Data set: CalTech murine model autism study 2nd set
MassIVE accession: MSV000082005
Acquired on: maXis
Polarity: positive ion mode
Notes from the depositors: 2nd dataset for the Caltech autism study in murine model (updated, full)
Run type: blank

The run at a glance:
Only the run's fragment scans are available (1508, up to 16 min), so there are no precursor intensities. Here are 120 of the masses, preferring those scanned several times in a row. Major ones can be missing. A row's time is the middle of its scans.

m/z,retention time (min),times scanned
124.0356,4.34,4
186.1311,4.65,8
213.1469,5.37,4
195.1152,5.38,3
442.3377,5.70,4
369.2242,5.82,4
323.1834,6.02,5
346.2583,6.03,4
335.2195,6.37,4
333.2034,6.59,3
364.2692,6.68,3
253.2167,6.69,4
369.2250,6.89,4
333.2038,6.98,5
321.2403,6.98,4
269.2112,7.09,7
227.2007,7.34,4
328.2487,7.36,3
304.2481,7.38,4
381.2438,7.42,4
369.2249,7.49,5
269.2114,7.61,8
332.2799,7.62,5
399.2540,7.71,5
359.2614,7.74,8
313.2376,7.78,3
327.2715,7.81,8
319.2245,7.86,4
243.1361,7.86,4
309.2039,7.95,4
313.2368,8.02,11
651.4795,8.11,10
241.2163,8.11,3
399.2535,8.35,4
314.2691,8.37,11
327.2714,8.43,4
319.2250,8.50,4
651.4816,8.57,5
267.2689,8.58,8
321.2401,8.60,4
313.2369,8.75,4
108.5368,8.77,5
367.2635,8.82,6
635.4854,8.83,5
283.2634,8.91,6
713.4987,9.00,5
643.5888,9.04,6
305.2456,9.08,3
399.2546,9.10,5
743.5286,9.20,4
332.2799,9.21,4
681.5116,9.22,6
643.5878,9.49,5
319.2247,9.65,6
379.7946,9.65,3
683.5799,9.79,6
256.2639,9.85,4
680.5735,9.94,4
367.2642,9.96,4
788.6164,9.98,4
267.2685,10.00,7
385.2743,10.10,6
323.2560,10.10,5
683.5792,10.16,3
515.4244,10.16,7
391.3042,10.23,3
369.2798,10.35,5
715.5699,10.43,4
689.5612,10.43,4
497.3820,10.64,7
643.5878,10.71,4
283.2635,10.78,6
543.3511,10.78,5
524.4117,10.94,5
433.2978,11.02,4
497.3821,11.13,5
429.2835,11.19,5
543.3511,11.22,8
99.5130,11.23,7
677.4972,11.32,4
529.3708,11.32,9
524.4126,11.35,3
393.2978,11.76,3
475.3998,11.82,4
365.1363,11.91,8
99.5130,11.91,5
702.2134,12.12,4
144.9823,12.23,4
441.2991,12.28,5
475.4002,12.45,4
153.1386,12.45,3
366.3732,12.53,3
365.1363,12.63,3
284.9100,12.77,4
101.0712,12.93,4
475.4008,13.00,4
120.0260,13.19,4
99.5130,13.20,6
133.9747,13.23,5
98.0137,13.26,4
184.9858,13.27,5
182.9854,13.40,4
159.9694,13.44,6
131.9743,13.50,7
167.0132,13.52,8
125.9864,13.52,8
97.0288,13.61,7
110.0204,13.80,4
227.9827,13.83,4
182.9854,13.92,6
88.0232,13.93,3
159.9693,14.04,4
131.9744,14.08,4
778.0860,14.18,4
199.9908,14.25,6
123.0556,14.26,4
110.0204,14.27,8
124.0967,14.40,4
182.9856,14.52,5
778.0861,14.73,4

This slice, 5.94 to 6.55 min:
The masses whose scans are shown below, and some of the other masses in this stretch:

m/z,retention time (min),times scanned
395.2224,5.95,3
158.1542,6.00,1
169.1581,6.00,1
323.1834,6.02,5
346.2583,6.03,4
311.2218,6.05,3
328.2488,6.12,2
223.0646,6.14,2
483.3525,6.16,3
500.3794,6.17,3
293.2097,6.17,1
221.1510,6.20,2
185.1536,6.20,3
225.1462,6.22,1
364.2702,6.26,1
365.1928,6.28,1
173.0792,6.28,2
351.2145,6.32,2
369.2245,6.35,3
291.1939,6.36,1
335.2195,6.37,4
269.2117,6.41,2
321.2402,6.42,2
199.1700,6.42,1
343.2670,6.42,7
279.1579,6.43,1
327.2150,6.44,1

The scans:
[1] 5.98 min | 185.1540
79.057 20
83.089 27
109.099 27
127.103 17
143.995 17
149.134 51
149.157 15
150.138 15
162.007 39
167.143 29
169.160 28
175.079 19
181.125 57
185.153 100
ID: C11H21O2+; most likely C11H20O2 as [M+H]+. No structure assigned. Some main peaks are unassigned, so the spectrum may be mixed.

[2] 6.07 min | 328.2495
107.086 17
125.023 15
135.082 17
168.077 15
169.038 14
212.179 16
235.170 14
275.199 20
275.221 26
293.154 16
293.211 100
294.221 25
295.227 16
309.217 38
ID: Ion formula probably C18H34NO4+.

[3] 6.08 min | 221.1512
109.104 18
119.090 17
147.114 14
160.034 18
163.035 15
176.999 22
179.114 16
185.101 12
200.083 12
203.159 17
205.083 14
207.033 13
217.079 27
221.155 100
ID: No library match. Formula: undetermined.

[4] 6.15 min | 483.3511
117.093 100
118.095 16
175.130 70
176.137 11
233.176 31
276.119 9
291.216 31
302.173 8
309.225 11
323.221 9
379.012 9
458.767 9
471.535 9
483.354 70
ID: Ion formula probably C24H51O9+. Some main peaks are unassigned, so the spectrum may be mixed.

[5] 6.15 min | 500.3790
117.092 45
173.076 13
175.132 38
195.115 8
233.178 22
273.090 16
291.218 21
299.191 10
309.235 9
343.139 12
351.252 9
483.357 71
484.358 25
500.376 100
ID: Ion formula probably C24H54NO9+. This ion alone may not settle the call. (p = 0.90).
Peak assignments: 117.092: C6H13O2+; 175.132: C9H19O3+; 233.178: C15H23NO+•; 483.357: C24H51O9+ (loss of NH3); 500.376: C24H54NO9+ precursor

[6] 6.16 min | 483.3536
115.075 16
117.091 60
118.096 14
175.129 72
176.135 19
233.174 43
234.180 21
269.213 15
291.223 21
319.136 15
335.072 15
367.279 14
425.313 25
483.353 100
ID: Composition C24H51O9+; not identified further. Some main peaks are unassigned, so the spectrum may be mixed.

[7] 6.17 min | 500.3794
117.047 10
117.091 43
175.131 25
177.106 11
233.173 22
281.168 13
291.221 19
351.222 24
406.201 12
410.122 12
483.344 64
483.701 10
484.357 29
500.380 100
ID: Ion formula probably C24H54NO9+. This ion alone may not settle the call.

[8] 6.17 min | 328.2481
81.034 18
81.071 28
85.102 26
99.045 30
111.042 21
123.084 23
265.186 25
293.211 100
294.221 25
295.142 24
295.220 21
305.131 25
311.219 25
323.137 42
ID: Ion formula probably C18H34NO4+. Some main peaks are unassigned, so the spectrum may be mixed.

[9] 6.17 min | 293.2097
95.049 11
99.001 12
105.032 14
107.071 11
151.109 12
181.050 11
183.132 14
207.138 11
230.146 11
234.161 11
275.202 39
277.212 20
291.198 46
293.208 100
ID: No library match. Formula: undetermined. Low-mass fragments fit 107.071 C4H11O3+.

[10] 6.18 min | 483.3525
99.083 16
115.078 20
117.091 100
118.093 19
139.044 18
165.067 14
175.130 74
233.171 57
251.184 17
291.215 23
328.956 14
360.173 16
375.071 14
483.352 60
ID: Likely PPG (8), CC(O)COC(C)COC(C)COC(C)COC(C)COC(C)COC(C)COC(C)CO (C24H50O9, [M+H]+). Some main peaks are unassigned, so the spectrum may be mixed.

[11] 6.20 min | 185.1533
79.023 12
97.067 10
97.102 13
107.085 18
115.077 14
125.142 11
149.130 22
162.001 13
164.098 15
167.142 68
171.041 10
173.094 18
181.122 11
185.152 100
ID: C11H21O2+; most likely C11H20O2 as [M+H]+. No structure assigned.

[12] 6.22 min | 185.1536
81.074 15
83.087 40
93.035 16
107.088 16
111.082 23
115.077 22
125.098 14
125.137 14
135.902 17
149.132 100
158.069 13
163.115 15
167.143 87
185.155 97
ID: Tentatively gamma-Undecalactone, CCCCCCCC1CCC(=O)O1 or a related isomer (C11H20O2, [M+H]+).

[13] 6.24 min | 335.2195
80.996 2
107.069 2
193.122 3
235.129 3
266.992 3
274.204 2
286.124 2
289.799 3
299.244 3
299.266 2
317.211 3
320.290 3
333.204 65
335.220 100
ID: Ion formula probably C18H32NaO4+.

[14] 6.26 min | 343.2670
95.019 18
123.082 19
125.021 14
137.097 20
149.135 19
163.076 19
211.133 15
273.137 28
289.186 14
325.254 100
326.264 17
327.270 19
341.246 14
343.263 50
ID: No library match. Formula: undetermined.

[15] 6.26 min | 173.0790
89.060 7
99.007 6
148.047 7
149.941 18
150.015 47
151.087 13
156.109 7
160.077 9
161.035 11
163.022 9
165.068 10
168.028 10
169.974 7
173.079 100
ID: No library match. Formula: undetermined. Low-mass fragments fit 89.060 C4H9O2+. Often a marker: 89.060 (polyethylene glycol unit); isomers are possible.

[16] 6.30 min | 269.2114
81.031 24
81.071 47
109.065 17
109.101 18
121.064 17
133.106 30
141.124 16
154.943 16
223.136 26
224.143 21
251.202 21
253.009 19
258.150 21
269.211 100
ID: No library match. Formula: undetermined. Losses from the precursor: H2O to 251.202. Low-mass fragments fit 109.101 C8H13+, 81.071 C6H9+.

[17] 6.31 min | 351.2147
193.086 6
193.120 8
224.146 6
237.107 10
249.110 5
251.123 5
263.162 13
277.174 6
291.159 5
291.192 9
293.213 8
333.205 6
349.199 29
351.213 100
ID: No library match. Ranked ion formulas (unconfirmed): C15H31N2O7+ 0.13. Losses from the precursor: H2O to 333.205, C2H4O2 to 291.192.

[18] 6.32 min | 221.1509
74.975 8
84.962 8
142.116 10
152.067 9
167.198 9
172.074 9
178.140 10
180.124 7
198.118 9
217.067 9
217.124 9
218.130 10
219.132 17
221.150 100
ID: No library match. Formula: undetermined.

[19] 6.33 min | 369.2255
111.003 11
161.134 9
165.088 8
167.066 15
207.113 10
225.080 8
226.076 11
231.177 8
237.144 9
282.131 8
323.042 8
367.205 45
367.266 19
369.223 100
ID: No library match. Formula: undetermined. Low-mass fragments fit 161.134 C12H17+.

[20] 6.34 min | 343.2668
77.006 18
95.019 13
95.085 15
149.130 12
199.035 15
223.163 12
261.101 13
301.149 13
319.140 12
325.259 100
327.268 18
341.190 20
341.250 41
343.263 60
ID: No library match. Ranked ion formulas (unconfirmed): C20H39O2S+ 0.11.

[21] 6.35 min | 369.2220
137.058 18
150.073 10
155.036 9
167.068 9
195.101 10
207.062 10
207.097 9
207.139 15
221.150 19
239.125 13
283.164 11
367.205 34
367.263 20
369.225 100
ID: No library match. Formula: undetermined.

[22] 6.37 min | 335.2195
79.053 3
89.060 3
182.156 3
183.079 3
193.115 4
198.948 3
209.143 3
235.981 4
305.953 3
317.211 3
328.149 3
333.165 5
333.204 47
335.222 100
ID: C18H32NaO4+; most likely C18H32O4 as [M+Na]+. No structure assigned.

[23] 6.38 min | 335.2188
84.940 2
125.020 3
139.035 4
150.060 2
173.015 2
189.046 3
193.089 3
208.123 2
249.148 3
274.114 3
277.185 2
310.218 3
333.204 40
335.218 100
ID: Ion formula probably C18H32NaO4+.

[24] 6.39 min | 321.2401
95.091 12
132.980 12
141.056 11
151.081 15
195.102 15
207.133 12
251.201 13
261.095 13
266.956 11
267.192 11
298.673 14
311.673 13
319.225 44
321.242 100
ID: Ion formula probably C18H34NaO3+. This ion alone may not settle the call.

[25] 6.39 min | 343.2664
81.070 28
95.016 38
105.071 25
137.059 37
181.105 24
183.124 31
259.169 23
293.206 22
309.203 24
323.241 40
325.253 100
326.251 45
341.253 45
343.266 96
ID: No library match. Formula: undetermined. Low-mass fragments fit 105.071 C8H9+, 81.070 C6H9+.

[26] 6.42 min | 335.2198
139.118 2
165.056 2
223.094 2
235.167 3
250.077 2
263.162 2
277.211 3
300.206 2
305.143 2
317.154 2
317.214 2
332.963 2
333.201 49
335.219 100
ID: Ion formula probably C18H32NaO4+. This scan alone may not settle the call.

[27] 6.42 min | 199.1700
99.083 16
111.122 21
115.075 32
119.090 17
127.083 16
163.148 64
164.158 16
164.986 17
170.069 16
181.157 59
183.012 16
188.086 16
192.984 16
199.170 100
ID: Tentatively gamma-Dodecalactone, CCCCCCCCC1CCC(=O)O1 or a related isomer (C12H22O2, [M+H]+).

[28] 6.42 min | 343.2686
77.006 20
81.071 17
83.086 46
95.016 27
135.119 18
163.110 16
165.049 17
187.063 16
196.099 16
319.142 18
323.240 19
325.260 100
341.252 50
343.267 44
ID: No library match. Formula: undetermined. Losses from the precursor: H2O to 325.260. Low-mass fragments fit 83.086 C6H11+, 81.071 C6H9+.

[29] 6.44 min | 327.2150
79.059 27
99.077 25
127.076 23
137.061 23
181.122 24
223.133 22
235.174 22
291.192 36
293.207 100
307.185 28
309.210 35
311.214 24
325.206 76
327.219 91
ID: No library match. Formula: undetermined. Losses from the precursor: 2 H2O to 291.192.

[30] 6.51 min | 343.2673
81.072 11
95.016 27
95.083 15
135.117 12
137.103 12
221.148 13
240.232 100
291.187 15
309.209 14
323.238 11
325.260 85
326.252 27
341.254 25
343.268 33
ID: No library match. Formula: undetermined. Low-mass fragments fit 135.117 C10H15+.

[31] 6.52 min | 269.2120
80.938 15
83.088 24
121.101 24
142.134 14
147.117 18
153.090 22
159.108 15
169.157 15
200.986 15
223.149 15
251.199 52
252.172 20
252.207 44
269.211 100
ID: Ion formula probably C16H29O3+.

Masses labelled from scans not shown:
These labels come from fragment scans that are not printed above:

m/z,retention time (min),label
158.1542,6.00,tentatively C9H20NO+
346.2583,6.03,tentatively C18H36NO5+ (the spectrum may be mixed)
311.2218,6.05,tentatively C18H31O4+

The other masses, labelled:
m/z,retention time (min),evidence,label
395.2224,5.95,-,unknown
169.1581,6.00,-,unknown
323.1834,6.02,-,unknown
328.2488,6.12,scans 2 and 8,tentatively C18H34NO4+
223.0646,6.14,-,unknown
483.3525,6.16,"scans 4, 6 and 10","likely PPG (8), C24H50O9 [M+H]+ (the spectrum may be mixed), usually a lab contaminant"
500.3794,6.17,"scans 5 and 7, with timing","probably [M+NH4]+ of the molecule that gives 483.3525 (likely PPG (8)), usually a lab contaminant"
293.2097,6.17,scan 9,unknown
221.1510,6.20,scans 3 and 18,unknown
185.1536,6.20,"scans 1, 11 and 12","tentatively gamma-Undecalactone or an isomer, C11H20O2 [M+H]+"
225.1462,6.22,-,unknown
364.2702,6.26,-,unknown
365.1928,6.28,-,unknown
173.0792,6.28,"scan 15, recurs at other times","unknown (perhaps background, or a peak's tail)"
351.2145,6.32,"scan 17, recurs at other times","unknown (perhaps background, or a peak's tail)"
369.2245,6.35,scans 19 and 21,unknown
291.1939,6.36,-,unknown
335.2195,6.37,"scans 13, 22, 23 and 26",probably C18H32O4 [M+Na]+
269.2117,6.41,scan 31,tentatively C16H29O3+
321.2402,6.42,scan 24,tentatively C18H34NaO3+
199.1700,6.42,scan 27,"tentatively gamma-Dodecalactone or an isomer, C12H22O2 [M+H]+"
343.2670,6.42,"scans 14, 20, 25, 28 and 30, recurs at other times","unknown (perhaps background, or a peak's tail)"
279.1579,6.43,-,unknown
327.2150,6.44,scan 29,unknown

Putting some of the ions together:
- At 6.16 min, 2 masses probably come from one molecule, likely PPG (8) (C24H50O9), usually a lab contaminant: 483.3525 [M+H]+ and 500.3794 [M+NH4]+.